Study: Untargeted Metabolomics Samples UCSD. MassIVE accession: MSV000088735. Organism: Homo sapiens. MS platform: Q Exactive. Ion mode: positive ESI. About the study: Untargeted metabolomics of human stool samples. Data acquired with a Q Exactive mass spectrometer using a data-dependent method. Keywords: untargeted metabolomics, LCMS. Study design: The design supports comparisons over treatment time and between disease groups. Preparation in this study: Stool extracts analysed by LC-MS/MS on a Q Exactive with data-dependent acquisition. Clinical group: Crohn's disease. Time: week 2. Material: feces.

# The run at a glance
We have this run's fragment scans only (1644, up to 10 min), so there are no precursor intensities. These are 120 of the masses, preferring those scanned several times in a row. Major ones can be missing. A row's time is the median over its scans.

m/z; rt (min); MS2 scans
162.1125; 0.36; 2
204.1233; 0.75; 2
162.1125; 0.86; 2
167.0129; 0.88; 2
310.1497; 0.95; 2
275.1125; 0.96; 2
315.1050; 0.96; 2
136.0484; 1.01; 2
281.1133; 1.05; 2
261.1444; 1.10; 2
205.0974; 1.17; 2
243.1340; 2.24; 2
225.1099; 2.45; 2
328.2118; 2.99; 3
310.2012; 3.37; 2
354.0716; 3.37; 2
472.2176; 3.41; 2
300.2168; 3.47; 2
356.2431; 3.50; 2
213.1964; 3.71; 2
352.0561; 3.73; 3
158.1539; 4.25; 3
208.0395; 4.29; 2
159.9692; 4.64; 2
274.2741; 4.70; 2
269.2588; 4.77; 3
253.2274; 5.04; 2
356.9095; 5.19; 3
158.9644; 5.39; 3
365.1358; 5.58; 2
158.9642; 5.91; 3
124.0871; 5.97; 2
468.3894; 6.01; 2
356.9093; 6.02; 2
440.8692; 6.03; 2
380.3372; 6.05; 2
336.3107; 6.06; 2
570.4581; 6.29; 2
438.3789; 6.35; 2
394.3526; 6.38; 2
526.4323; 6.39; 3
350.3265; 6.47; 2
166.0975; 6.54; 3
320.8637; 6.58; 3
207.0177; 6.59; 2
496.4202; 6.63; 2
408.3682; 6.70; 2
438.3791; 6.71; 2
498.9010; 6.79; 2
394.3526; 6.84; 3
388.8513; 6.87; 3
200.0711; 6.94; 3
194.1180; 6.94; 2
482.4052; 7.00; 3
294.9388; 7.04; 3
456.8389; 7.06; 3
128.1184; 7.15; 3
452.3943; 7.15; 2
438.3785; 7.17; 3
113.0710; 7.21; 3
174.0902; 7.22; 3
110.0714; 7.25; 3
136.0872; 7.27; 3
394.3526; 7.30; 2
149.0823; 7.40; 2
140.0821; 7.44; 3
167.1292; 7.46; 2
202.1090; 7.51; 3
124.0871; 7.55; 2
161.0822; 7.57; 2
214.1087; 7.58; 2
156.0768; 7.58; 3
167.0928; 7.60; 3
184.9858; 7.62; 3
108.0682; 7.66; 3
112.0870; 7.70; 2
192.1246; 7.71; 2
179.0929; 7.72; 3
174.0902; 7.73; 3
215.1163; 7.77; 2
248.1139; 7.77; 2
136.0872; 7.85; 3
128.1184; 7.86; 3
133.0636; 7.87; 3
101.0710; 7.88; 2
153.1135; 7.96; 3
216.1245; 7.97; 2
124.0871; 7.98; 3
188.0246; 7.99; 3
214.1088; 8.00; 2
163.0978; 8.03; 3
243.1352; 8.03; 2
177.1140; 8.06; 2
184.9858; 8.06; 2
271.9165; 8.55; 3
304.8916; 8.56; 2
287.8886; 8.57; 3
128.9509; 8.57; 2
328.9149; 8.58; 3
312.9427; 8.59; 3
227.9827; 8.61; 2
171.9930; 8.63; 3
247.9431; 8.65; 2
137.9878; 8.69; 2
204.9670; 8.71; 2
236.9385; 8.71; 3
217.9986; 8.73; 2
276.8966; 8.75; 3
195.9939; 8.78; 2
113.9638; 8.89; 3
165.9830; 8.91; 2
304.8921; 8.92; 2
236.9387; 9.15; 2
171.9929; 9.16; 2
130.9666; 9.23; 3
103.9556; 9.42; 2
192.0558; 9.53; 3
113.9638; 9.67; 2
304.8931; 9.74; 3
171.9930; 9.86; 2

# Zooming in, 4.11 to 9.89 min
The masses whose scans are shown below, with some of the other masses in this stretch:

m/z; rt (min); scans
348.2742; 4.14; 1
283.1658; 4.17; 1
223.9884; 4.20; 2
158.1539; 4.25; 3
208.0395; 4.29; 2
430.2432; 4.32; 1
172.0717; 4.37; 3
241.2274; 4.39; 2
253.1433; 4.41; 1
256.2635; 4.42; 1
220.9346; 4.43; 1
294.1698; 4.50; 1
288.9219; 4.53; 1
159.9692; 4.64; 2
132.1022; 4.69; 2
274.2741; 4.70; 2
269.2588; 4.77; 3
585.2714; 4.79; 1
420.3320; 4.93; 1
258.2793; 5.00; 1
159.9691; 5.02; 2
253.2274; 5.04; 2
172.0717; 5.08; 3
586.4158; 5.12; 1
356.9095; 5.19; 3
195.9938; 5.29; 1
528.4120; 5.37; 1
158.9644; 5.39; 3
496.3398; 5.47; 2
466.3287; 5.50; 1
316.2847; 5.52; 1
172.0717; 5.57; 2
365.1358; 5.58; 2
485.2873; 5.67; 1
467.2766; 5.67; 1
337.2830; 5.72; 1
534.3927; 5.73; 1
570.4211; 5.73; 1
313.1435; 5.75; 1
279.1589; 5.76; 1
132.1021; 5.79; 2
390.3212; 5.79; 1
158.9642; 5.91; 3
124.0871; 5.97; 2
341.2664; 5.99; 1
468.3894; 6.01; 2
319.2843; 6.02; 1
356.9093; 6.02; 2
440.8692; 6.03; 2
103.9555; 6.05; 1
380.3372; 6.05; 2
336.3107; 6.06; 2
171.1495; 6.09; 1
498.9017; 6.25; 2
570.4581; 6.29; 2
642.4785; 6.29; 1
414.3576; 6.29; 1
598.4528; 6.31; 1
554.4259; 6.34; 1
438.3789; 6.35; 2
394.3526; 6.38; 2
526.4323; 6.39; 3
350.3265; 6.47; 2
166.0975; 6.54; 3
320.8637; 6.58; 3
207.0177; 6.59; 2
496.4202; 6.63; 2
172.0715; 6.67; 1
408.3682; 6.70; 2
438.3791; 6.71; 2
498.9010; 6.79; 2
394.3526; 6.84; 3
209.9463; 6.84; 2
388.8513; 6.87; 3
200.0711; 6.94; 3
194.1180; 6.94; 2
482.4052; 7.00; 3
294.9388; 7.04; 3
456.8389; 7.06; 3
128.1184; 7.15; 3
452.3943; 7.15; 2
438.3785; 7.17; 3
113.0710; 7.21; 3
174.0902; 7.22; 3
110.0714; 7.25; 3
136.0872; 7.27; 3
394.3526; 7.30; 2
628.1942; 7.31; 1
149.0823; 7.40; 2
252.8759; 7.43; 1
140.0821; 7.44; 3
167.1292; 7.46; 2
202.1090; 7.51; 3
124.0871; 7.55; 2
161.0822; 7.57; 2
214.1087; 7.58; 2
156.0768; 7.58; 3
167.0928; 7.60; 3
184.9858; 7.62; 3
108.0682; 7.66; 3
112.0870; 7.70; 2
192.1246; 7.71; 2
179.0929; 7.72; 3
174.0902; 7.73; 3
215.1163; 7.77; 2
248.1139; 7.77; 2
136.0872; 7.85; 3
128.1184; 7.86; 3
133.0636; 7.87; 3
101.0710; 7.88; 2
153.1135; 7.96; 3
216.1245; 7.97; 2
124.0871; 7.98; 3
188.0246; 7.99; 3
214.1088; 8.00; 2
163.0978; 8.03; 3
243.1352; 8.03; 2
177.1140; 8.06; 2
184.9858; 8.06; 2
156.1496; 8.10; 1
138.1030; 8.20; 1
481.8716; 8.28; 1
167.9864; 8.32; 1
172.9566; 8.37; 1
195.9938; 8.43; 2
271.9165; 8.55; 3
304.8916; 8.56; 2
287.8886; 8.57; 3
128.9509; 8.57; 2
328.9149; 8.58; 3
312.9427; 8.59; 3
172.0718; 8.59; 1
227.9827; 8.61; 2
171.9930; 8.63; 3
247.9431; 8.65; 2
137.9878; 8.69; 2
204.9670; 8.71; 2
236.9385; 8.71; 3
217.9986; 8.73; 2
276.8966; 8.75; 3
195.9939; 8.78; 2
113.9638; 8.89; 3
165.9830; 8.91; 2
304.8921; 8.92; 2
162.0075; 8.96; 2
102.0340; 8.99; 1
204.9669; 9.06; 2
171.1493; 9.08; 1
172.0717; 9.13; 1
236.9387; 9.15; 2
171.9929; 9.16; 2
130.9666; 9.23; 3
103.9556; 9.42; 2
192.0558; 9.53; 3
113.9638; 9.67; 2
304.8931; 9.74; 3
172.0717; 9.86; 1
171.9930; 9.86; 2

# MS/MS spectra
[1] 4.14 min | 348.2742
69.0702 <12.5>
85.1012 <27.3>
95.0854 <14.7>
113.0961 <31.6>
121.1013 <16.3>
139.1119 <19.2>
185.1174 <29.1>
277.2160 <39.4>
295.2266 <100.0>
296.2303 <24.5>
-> A weak lead: FA 18:1;O3, C18H34O5, [M+NH4]+.
Peaks: 69.0702 C5H9+ | 85.1012 C6H13+ | 95.0854 C7H11+ | 113.0961 C7H13O+ | 121.1013 C9H13+ | 139.1119 C9H15O+ | 185.1174 C10H17O3+ | 277.2160 C18H29O2+ | 295.2266 C18H31O3+ (loss of 2 H2O + NH3)

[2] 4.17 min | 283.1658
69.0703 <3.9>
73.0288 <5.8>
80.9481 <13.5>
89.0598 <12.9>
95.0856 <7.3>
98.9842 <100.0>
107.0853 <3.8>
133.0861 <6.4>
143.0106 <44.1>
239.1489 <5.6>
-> By mass alone: 133.0861 C6H13O3+, 95.0856 C7H11+, 89.0598 C4H9O2+, 73.0288 C3H5O2+. Formula: undetermined. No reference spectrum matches.

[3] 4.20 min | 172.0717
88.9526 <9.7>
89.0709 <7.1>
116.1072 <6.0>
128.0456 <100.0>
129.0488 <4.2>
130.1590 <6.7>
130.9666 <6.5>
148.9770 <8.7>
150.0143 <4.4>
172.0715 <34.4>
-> Likely Metronidazole, Cc1ncc([N+](=O)[O-])n1CCO (C6H9N3O3, [M+H]+).
Chance of each structure for C6H9N3O3 [M+H]+: Metronidazole, Cc1ncc([N+](=O)[O-])n1CCO: 83% | something else: 17%
Peaks: 89.0709 C3H9N2O+ (loss of C3HNO2) | 128.0456 C4H6N3O2+ (loss of C2H4O) | 172.0715 C6H10N3O3+ (precursor)

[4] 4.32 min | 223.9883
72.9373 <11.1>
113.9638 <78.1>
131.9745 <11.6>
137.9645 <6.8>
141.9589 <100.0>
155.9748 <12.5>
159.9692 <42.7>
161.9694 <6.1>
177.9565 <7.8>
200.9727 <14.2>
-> Likely inorganic or metal-containing ion.

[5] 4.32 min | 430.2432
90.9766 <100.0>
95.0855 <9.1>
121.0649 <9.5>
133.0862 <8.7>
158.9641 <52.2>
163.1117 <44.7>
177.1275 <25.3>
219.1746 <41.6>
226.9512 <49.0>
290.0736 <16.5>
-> By mass alone: 163.1117 C11H15O+, 133.0862 C6H13O3+, 121.0649 C8H9O+, 95.0855 C7H11+. Formula: undetermined. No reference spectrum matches.

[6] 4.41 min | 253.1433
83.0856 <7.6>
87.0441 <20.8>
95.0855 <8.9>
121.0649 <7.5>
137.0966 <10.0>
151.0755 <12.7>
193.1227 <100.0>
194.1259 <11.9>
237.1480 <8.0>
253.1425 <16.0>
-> Ion formula probably C14H21O4+.
Chance of each structure for C14H20O4 [M+H]+: dimethyl adamantane-1,3-dicarboxylate, COC(=O)C12CC3CC(C1)CC(C(=O)OC)(C3)C2: 18% | something else: 82%
Peaks: 83.0856 C6H11+ | 87.0441 C4H7O2+ | 95.0855 C7H11+ | 121.0649 C8H9O+ | 137.0966 C9H13O+ | 151.0755 C9H11O2+ | 193.1227 C12H17O2+ (loss of C2H4O2) | 253.1425 C14H21O4+ (precursor)

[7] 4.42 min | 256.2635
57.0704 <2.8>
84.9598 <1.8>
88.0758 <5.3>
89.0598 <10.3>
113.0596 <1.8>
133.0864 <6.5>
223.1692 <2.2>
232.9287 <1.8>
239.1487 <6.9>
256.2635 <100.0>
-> Ion formula probably C16H34NO+. Possibly formed in the source.

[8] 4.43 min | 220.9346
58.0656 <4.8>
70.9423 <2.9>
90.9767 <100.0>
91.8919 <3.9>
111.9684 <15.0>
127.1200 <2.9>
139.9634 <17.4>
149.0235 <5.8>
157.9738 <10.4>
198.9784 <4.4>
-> Likely inorganic or metal-containing ion.

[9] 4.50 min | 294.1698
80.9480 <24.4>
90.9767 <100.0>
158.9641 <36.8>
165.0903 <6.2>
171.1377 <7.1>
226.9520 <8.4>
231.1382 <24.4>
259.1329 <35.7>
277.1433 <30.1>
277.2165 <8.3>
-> Ion formula probably C16H24NO4+. A better scan would help confirm this. Much of the strong signal is not assigned to this ion.

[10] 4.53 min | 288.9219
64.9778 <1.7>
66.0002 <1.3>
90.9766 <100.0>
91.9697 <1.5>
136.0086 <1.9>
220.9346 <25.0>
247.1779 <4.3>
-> Likely inorganic or metal-containing ion. A better scan would help confirm this.

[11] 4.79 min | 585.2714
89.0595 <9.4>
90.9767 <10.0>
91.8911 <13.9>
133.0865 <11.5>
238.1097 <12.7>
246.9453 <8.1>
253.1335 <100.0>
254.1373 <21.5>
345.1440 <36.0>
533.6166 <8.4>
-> Ion formula probably C33H37N4O6+.
Chance of each structure for C33H36N4O6 [M+H]+: C=CC1=C(C)C(=O)NC1=Cc1[nH]c(Cc2[nH]c(C=C3NC(=O)C(C)=C3CCC(=O)O)c(CCC(=O)O)c2C)c(C=C)c1C: 15% | C=CC1=C(C)C(=Cc2[nH]c(Cc3[nH]c(C=C4NC(=O)C(C)=C4CCC(=O)O)c(CCC(=O)O)c3C)c(C)c2C=C)NC1=O: 9% | C=CC1=C(C)C(=O)NC1=Cc1[nH]c(Cc2[nH]c(C=C3NC(=O)C(C)=C3CCC(=O)O)c(CCC(=O)O)c2C)c(C)c1C=C: 4% | something else: 72%
Peaks: 238.1097 C15H14N2O+• | 253.1335 C16H17N2O+ | 345.1440 C18H21N2O5+

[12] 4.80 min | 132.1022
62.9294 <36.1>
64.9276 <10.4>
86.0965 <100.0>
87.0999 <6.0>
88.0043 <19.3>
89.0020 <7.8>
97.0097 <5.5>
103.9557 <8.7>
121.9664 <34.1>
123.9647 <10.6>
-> Likely formula C6H13NO2 ([M+H]+, ion C6H14NO2+). Much of the strong signal is not assigned to this ion.

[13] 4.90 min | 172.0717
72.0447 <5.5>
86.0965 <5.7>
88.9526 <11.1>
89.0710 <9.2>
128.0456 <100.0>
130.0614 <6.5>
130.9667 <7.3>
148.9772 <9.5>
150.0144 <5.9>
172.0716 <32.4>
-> Likely Metronidazole, Cc1ncc([N+](=O)[O-])n1CCO (C6H9N3O3, [M+H]+).
Chance of each structure for C6H9N3O3 [M+H]+: Metronidazole, Cc1ncc([N+](=O)[O-])n1CCO: 84% | something else: 16%
Peaks: 72.0447 C3H6NO+ | 89.0710 C3H9N2O+ (loss of C3HNO2) | 128.0456 C4H6N3O2+ (loss of C2H4O) | 130.0614 C4H8N3O2+ (loss of C2H2O) | 172.0716 C6H10N3O3+ (precursor)

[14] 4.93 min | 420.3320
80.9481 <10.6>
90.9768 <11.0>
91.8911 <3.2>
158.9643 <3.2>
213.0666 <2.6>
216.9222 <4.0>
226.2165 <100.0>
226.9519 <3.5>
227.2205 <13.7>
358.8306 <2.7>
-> Candidate ion formulas, none certain: C22H46NO6+ 0.12. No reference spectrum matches.

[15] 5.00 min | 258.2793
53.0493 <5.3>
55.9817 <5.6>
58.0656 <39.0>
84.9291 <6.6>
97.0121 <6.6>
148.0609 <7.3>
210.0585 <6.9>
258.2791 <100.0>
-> Ion formula probably C16H36NO+.
Peaks: 58.0656 C3H8N+ | 258.2791 C16H36NO+ (precursor)

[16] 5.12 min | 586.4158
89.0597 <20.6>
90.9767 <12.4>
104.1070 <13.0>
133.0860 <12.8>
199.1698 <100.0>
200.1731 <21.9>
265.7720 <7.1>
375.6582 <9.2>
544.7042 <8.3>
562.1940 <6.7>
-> Ion formula probably C28H60NO11+. This spectrum alone may not be enough to confirm it.
Chance of each structure for C28H56O11 [M+NH4]+: CCCCCCCCCC(=O)OCCOCCOCCOCCOCCOCCOCCOCCOCCO: 44% | something else: 56%
Peaks: 89.0597 C4H9O2+ | 133.0860 C6H13O3+ | 199.1698 C12H23O2+

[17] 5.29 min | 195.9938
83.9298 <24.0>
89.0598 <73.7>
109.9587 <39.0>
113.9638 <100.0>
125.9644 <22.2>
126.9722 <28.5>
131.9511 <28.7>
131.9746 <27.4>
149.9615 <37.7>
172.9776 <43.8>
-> Likely inorganic or metal-containing ion.

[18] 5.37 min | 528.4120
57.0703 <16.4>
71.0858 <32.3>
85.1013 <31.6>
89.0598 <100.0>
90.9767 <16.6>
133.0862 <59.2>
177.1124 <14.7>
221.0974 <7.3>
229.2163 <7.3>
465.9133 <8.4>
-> [M+NH4]+ of C26H54O9; a weak lead is CCCCCCCCCCOCCOCCOCCOCCOCCOCCOCCOCCO or something close to it.
Peaks: 57.0703 C4H9+ | 71.0858 C5H11+ | 85.1013 C6H13+ | 89.0598 C4H9O2+ | 133.0862 C6H13O3+ | 177.1124 C8H17O4+ | 229.2163 C14H29O2+

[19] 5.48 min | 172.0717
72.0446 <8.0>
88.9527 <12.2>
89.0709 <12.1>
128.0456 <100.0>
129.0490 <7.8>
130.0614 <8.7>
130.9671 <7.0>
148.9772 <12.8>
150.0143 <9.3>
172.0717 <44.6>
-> Likely Metronidazole, Cc1ncc([N+](=O)[O-])n1CCO (C6H9N3O3, [M+H]+).
Chance of each structure for C6H9N3O3 [M+H]+: Metronidazole, Cc1ncc([N+](=O)[O-])n1CCO: 84% | something else: 16%
Peaks: 72.0446 C3H6NO+ | 89.0709 C3H9N2O+ (loss of C3HNO2) | 128.0456 C4H6N3O2+ (loss of C2H4O) | 130.0614 C4H8N3O2+ (loss of C2H2O) | 172.0717 C6H10N3O3+ (precursor)

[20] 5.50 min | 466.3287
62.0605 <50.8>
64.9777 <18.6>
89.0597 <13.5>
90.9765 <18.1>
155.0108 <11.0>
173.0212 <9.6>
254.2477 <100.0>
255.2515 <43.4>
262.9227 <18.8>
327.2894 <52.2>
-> A weak lead: LPE O-18:1, C23H48NO6P, [M+H]+. A better scan would help confirm this.
Peaks: 62.0605 C2H8NO+ | 155.0108 C3H8O5P+ | 173.0212 C3H10O6P+ | 254.2477 C16H32NO+ | 327.2894 C20H39O3+

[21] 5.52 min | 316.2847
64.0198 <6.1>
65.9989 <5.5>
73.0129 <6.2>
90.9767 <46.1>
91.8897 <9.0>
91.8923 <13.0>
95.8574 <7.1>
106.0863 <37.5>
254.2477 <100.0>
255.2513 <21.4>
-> The ion is C18H38NO3+. A better scan would help confirm this.
Peaks: 254.2477 C16H32NO+ (loss of C2H6O2)

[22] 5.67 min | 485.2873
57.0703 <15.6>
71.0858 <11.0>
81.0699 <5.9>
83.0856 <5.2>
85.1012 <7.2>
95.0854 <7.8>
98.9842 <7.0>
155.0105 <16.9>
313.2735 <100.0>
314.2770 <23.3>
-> [M+H]+ of C22H45O9P. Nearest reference: LPG 16:0; the fit is partial.
Peaks: 155.0105 C3H8O5P+ | 313.2735 C19H37O3+

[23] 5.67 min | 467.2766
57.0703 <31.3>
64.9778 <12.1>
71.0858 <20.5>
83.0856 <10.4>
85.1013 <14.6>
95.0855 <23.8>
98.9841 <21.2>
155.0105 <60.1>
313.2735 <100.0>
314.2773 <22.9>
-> Comes out with scan 22, and together they fit one molecule, C22H45O9P, as [M+H]+ there and [M+H-H2O]+ here. So this ion is probably C22H44O8P+.
Peaks: 57.0703 C4H9+ | 71.0858 C5H11+ | 83.0856 C6H11+ | 85.1013 C6H13+ | 95.0855 C7H11+ | 98.9841 H4O4P+ | 155.0105 C3H8O5P+ | 313.2735 C19H37O3+

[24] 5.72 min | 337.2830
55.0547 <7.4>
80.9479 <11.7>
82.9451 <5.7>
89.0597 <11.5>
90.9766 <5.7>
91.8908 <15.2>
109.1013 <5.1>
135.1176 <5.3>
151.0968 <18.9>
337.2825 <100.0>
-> By mass alone: 109.1013 C8H13+, 89.0597 C4H9O2+, 55.0547 C4H7+. Often a marker: 89.0597 (polyethylene glycol unit); isomers are possible. Formula: undetermined. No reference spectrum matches.

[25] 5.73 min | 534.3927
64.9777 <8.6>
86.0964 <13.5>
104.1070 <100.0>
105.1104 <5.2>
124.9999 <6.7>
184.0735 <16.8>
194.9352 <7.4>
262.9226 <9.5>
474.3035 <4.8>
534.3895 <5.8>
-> Probably LPC O-20:2, C28H56NO6P, as [M+H]+. A better scan would help confirm this.
Peaks: 86.0964 C5H12N+ | 104.1070 C5H14NO+ | 124.9999 C2H6O4P+ | 184.0735 C5H15NO4P+ | 534.3895 C28H57NO6P+ (precursor)

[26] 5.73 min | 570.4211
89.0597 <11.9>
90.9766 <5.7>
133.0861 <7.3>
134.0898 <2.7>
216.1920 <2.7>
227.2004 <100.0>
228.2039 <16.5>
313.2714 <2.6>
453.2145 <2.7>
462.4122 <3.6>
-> Ion formula probably C28H60NO10+. This spectrum alone may not be enough to confirm it.
Chance of each structure for C28H56O10 [M+NH4]+: CCCCCCCCCCCC(=O)OCCOCCOCCOCCOCCOCCOCCOCCO: 47% | something else: 53%
Peaks: 89.0597 C4H9O2+ | 133.0861 C6H13O3+ | 227.2004 C14H27O2+

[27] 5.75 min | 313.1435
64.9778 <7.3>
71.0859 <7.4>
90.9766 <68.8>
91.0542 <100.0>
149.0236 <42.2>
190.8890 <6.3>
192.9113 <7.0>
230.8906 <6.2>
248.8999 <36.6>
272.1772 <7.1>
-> [M+H]+ of C19H20O4; probably Benzyl butyl phthalate, CCCCOC(=O)c1ccccc1C(=O)OCc1ccccc1 or a near isomer. Class: Benzene and substituted derivatives.
Peaks: 71.0859 C5H11+ | 91.0542 C7H7+ | 149.0236 C8H5O3+

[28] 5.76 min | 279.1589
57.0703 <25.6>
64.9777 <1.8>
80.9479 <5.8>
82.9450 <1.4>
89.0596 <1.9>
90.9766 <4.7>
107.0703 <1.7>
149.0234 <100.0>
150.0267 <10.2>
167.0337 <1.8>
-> Candidate ion formulas, none certain: C16H23O4+ 0.78. Top candidate: [M+H]+ of C16H22O4. If C16H23O4+: assigned product ions: 149.0234 C8H5O3+, 57.0703 C4H9+. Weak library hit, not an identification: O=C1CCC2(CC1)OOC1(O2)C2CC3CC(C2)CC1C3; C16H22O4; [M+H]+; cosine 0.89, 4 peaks.

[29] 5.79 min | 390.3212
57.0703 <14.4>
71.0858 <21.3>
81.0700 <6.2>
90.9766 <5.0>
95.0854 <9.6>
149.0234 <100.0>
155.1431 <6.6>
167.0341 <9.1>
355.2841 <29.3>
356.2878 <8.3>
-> Likely formula C21H40O5 ([M+NH4]+, ion C21H44NO5+).

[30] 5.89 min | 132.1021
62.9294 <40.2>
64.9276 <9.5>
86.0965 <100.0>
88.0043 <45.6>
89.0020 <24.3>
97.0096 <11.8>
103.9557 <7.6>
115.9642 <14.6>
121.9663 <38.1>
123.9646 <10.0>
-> [M+H]+ of C6H13NO2; a weak lead is Leucine, CC(C)CC(N)C(=O)O or something close to it. Much of the strong signal is not assigned to this ion.

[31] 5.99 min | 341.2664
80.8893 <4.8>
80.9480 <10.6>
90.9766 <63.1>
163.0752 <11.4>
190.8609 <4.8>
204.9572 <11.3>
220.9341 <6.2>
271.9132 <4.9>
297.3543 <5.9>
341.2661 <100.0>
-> The ion is C18H38NaO4+. This ion alone may not settle the call.

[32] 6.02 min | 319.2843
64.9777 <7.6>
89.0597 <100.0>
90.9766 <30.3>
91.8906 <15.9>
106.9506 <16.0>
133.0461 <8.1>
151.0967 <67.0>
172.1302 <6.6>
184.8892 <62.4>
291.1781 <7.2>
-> [M+H]+ of C18H38O4; a weak lead is Triethylene Glycol Monododecyl Ether, CCCCCCCCCCCCOCCOCCOCCO or something close to it. A better scan would help confirm this.
Peaks: 151.0967 C6H15O4+

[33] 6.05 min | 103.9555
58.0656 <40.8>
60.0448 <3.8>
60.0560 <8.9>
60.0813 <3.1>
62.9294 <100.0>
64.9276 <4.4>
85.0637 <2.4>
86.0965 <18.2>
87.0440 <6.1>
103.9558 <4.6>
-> Formula: undetermined. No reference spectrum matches.

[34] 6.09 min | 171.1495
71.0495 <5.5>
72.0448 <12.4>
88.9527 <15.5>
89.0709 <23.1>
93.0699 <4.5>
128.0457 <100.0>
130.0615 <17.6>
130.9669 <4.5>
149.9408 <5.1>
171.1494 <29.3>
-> Ion formula probably C9H19N2O+. This spectrum alone may not be enough to confirm it. Much of the strong signal is not assigned to this ion.

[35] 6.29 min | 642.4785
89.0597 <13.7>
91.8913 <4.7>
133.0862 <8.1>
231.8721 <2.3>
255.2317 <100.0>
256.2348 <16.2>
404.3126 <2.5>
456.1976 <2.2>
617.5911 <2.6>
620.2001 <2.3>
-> [M+NH4]+ of C32H64O11; a weak lead is CCCCCCCCCCCCCC(=O)OCCOCCOCCOCCOCCOCCOCCOCCOCCO or something close to it. Class: Fatty Acyls.
Peaks: 89.0597 C4H9O2+ | 133.0862 C6H13O3+ | 255.2317 C16H31O2+

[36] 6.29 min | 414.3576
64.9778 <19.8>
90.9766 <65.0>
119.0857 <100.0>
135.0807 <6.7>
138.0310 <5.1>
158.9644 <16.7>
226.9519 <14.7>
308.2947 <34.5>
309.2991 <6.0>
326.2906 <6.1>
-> Ion formula probably C24H48NO4+.
Peaks: 119.0857 C9H11+ | 135.0807 C9H11O+ | 308.2947 C20H38NO+

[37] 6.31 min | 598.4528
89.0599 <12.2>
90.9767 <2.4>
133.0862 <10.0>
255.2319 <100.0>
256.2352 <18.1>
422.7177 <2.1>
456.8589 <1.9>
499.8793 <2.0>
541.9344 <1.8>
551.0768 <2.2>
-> Ion formula probably C30H64NO10+. This spectrum alone may not be enough to confirm it.
Peaks: 89.0599 C4H9O2+ | 133.0862 C6H13O3+ | 255.2319 C16H31O2+

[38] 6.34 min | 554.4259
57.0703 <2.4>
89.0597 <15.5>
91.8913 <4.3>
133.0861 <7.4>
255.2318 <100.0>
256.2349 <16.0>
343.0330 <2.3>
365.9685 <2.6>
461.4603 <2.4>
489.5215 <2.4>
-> Candidate ion formulas, none certain: C28H60NO9+ 0.54. If C28H60NO9+: assigned ions: 255.2318 C16H31O2+, 133.0861 C6H13O3+, 89.0597 C4H9O2+. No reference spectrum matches.

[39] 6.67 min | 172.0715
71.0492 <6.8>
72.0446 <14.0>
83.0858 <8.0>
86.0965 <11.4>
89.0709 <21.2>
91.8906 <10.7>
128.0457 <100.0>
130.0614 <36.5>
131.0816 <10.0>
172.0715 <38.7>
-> Likely Metronidazole, Cc1ncc([N+](=O)[O-])n1CCO (C6H9N3O3, [M+H]+).
Chance of each structure for C6H9N3O3 [M+H]+: Metronidazole, Cc1ncc([N+](=O)[O-])n1CCO: 76% | something else: 24%
Peaks: 71.0492 C4H7O+ | 72.0446 C3H6NO+ | 89.0709 C3H9N2O+ (loss of C3HNO2) | 128.0457 C4H6N3O2+ (loss of C2H4O) | 130.0614 C4H8N3O2+ (loss of C2H2O) | 172.0715 C6H10N3O3+ (precursor)

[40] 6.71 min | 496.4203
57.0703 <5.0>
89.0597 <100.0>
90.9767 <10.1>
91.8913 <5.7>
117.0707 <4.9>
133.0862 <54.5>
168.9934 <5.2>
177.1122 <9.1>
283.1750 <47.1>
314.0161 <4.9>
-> Likely formula C26H54O7 ([M+NH4]+, ion C26H58NO7+).
Peaks: 57.0703 C4H9+ | 117.0707 C9H9+ | 283.1750 C12H27O7+

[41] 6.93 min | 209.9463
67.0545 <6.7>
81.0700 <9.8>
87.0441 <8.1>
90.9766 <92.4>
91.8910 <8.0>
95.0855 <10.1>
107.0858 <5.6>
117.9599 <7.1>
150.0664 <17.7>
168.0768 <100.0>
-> Formula: undetermined. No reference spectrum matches.

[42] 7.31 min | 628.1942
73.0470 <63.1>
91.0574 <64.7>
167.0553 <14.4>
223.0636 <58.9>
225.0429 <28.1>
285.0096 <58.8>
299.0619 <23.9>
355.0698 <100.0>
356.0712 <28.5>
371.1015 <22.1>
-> Likely siloxane background ion.

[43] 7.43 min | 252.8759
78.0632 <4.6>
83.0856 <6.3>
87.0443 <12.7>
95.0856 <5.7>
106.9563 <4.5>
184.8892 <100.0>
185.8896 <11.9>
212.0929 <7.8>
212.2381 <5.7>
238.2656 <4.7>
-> Formula: undetermined. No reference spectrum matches.

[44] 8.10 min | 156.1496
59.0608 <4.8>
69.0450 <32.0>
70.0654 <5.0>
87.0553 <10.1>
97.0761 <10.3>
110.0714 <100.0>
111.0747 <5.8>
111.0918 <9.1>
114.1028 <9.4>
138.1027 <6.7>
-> Likely formula C8H17N3 ([M+H]+, ion C8H18N3+). Much of the strong signal is not assigned to this ion.

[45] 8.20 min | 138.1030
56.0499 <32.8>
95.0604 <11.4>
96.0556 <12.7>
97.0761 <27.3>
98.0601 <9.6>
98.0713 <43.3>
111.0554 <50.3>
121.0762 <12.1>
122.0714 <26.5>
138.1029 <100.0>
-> The ion is C7H12N3+.
Peaks: 56.0499 C3H6N+ (loss of C4H6N2) | 95.0604 C5H7N2+ (loss of C2H5N) | 96.0556 C4H6N3+ (loss of C3H6) | 97.0761 C5H9N2+ (loss of C2H3N) | 98.0713 C4H8N3+ (loss of C3H4) | 121.0762 C7H9N2+ (loss of NH3) | 122.0714 C6H8N3+ (loss of CH4) | 138.1029 C7H12N3+ (precursor)

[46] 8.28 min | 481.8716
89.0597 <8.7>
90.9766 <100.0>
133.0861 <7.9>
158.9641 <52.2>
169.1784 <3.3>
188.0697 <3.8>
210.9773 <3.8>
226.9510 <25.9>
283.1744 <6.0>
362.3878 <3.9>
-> Likely inorganic or metal-containing ion.

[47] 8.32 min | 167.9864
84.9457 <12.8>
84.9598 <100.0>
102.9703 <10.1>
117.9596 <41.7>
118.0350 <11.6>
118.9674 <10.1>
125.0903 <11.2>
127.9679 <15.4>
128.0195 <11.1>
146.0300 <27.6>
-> Likely inorganic or metal-containing ion.

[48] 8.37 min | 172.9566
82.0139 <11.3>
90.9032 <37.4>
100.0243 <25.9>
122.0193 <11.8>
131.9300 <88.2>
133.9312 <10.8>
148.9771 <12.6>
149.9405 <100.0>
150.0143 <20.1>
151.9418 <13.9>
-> Likely inorganic or metal-containing ion.

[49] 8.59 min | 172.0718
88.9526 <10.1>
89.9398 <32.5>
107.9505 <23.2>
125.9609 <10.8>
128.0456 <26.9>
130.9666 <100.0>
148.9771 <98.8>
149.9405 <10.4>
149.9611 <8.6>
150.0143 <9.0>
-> The ion is C6H10N3O3+. Much of the strong signal is not assigned to this ion.

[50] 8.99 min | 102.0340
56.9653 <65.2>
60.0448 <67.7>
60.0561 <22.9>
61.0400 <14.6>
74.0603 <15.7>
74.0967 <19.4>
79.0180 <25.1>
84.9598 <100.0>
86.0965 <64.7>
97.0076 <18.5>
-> Formula: undetermined. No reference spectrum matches.

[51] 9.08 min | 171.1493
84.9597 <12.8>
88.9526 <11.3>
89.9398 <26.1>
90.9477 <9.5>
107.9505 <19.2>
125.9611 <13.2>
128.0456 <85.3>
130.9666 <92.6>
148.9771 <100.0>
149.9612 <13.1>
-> Ion formula probably C9H19N2O+. Much of the strong signal is not assigned to this ion.

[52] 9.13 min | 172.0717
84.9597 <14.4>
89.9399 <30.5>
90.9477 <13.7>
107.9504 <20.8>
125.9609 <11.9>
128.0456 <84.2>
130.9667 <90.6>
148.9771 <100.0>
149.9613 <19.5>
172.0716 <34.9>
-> The ion is C6H10N3O3+. Much of the strong signal is not assigned to this ion.

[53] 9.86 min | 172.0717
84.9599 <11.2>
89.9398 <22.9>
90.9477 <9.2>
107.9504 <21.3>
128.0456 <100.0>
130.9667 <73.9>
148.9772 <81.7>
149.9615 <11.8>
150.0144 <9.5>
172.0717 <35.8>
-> Likely Metronidazole, Cc1ncc([N+](=O)[O-])n1CCO (C6H9N3O3, [M+H]+). Much of the strong signal is not assigned to this ion.

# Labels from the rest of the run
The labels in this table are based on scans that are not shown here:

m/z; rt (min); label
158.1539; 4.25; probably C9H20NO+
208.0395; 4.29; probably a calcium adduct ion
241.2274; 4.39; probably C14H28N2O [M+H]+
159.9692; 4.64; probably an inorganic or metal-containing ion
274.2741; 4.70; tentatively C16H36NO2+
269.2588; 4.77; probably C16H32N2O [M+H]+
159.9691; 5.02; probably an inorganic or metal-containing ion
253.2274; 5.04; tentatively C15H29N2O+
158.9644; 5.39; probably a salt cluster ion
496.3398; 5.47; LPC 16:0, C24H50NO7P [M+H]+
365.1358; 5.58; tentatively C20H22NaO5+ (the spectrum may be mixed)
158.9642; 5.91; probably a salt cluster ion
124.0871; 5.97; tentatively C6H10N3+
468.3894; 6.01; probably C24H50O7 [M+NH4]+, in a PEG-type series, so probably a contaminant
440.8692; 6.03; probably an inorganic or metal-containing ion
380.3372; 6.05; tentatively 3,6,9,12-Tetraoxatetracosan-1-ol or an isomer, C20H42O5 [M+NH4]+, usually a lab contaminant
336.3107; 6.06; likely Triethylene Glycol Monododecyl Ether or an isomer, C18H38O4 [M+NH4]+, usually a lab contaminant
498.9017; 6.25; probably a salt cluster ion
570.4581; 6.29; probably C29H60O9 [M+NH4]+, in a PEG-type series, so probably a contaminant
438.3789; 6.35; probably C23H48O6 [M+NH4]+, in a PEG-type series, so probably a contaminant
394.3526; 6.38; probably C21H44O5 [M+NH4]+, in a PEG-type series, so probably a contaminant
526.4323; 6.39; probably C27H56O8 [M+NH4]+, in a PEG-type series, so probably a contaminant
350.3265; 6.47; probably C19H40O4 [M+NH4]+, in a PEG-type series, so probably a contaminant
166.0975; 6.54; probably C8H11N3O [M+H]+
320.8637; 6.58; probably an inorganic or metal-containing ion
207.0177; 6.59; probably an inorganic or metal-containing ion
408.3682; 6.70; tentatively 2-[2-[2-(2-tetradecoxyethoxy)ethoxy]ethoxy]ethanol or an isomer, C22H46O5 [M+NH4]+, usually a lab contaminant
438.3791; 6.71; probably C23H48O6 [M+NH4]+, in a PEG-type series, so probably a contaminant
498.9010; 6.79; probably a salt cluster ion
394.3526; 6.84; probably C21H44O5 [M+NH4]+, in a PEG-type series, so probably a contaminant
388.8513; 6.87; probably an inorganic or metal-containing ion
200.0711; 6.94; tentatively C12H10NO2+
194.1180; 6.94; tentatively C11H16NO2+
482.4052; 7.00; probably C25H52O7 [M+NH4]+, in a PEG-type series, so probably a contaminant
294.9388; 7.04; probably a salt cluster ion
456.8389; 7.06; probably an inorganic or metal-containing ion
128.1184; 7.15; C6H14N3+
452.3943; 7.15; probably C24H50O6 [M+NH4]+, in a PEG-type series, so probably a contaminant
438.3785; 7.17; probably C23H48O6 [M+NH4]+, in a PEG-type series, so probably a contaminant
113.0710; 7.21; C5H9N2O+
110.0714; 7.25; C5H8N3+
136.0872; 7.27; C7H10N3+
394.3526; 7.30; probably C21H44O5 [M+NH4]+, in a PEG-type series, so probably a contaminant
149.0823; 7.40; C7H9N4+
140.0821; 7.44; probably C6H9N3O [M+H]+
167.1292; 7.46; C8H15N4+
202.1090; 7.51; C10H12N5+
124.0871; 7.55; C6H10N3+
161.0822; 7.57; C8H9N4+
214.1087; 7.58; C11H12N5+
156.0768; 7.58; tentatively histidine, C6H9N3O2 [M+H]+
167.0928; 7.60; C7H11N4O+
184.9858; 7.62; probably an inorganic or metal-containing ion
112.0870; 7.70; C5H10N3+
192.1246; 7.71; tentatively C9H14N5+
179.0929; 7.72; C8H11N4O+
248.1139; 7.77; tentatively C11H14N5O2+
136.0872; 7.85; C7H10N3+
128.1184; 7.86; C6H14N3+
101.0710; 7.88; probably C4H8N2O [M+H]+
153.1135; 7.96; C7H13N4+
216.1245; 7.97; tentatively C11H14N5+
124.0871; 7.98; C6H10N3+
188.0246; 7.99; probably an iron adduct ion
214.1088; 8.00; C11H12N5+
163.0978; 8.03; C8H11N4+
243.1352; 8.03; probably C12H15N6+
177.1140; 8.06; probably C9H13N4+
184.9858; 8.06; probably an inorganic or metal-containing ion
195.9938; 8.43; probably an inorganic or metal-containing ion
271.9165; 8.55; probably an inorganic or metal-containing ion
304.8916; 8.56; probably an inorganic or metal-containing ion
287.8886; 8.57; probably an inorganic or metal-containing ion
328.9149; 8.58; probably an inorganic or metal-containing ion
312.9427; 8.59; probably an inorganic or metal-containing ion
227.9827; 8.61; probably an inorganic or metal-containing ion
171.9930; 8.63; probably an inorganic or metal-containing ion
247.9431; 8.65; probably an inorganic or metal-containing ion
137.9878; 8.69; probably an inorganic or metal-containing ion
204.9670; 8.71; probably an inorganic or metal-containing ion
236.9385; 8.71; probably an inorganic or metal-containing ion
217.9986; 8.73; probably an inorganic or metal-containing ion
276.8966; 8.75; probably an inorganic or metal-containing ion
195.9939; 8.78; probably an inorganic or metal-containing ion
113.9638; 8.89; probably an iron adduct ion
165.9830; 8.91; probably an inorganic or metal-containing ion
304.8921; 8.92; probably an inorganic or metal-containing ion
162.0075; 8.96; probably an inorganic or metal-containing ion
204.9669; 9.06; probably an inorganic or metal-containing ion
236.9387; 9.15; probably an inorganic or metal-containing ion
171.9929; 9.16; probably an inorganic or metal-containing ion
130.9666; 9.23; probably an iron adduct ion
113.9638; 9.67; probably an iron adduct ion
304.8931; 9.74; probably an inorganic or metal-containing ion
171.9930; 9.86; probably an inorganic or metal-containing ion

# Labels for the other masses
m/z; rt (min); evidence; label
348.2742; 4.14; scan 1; tentatively FA 18:1;O3, C18H34O5 [M+NH4]+
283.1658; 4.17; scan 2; unknown
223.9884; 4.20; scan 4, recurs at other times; probably an inorganic or metal-containing ion (perhaps background, or a peak's tail)
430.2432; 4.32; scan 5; unknown
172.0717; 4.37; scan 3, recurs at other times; likely Metronidazole, C6H9N3O3 [M+H]+ (perhaps background, or a peak's tail)
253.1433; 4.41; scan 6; tentatively C14H21O4+
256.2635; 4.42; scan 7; tentatively C16H34NO+
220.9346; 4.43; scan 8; probably an inorganic or metal-containing ion
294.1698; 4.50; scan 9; tentatively C16H24NO4+ (the spectrum may be mixed)
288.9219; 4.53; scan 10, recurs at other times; probably an inorganic or metal-containing ion (perhaps background, or a peak's tail)
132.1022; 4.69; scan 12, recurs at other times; probably C6H13NO2 [M+H]+ (the spectrum may be mixed) (perhaps background, or a peak's tail)
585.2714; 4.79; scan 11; tentatively C33H37N4O6+
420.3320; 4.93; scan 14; unknown
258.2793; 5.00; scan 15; tentatively C16H36NO+
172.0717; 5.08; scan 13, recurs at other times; likely Metronidazole, C6H9N3O3 [M+H]+ (perhaps background, or a peak's tail)
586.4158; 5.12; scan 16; tentatively C28H60NO11+
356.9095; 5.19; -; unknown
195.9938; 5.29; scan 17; probably an inorganic or metal-containing ion
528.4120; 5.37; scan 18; tentatively CCCCCCCCCCOCCOCCOCCOCCOCCOCCOCCOCCO or an isomer, C26H54O9 [M+NH4]+, usually a lab contaminant
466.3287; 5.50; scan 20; tentatively LPE O-18:1, C23H48NO6P [M+H]+
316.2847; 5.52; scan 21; probably C18H38NO3+
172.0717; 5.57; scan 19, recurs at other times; likely Metronidazole, C6H9N3O3 [M+H]+ (perhaps background, or a peak's tail)
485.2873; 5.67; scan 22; tentatively LPG 16:0 or an isomer, C22H45O9P [M+H]+
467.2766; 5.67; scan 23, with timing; probably [M+H-H2O]+ of the molecule that gives 485.2873 (tentatively LPG 16:0 or an isomer)
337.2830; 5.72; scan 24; unknown
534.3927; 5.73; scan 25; likely LPC O-20:2, C28H56NO6P [M+H]+
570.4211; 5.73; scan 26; tentatively C28H60NO10+
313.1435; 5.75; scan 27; likely Benzyl butyl phthalate or an isomer, C19H20O4 [M+H]+, usually a lab contaminant
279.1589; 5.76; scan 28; unknown
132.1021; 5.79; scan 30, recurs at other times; tentatively Leucine or an isomer, C6H13NO2 [M+H]+ (the spectrum may be mixed) (perhaps background, or a peak's tail)
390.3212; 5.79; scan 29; probably C21H40O5 [M+NH4]+
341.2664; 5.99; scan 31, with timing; probably [M+Na]+ of the molecule that gives 336.3107 (likely Triethylene Glycol Monododecyl Ether or an isomer), usually a lab contaminant
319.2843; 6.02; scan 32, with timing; probably [M+H]+ of the molecule that gives 336.3107 (likely Triethylene Glycol Monododecyl Ether or an isomer), usually a lab contaminant
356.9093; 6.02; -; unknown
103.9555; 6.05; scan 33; unknown
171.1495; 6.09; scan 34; tentatively C9H19N2O+ (the spectrum may be mixed)
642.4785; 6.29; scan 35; tentatively CCCCCCCCCCCCCC(=O)OCCOCCOCCOCCOCCOCCOCCOCCOCCO or an isomer, C32H64O11 [M+NH4]+, usually a lab contaminant
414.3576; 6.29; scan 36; tentatively C24H48NO4+
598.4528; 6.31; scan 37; tentatively C30H64NO10+
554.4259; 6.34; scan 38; unknown
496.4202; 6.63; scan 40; probably C26H54O7 [M+NH4]+, in a PEG-type series, so probably a contaminant
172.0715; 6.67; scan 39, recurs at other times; likely Metronidazole, C6H9N3O3 [M+H]+ (perhaps background, or a peak's tail)
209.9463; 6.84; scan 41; unknown
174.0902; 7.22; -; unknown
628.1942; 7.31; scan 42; probably a siloxane background ion
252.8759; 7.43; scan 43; unknown
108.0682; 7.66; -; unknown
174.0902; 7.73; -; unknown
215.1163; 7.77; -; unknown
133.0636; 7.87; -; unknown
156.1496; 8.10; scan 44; probably C8H17N3 [M+H]+ (the spectrum may be mixed)
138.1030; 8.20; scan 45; C7H12N3+
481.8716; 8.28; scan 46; probably an inorganic or metal-containing ion
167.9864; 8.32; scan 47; probably an inorganic or metal-containing ion
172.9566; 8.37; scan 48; probably an inorganic or metal-containing ion
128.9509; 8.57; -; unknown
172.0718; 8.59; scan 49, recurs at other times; probably C6H10N3O3+ (the spectrum may be mixed) (perhaps background, or a peak's tail)
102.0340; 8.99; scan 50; unknown
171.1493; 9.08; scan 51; tentatively C9H19N2O+ (the spectrum may be mixed)
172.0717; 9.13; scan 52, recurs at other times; probably C6H10N3O3+ (the spectrum may be mixed) (perhaps background, or a peak's tail)
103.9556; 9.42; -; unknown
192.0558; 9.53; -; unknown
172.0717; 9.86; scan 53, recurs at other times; likely Metronidazole, C6H9N3O3 [M+H]+ (the spectrum may be mixed) (perhaps background, or a peak's tail)

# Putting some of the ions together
- At 5.67 min, 2 masses probably come from one molecule, tentatively LPG 16:0 or an isomer (C22H45O9P): 485.2873 [M+H]+ and 467.2766 [M+H-H2O]+.
- At 6.06 min, 3 masses probably come from one molecule, likely Triethylene Glycol Monododecyl Ether or an isomer (C18H38O4), usually a lab contaminant: 336.3107 [M+NH4]+, 319.2843 [M+H]+ and 341.2664 [M+Na]+.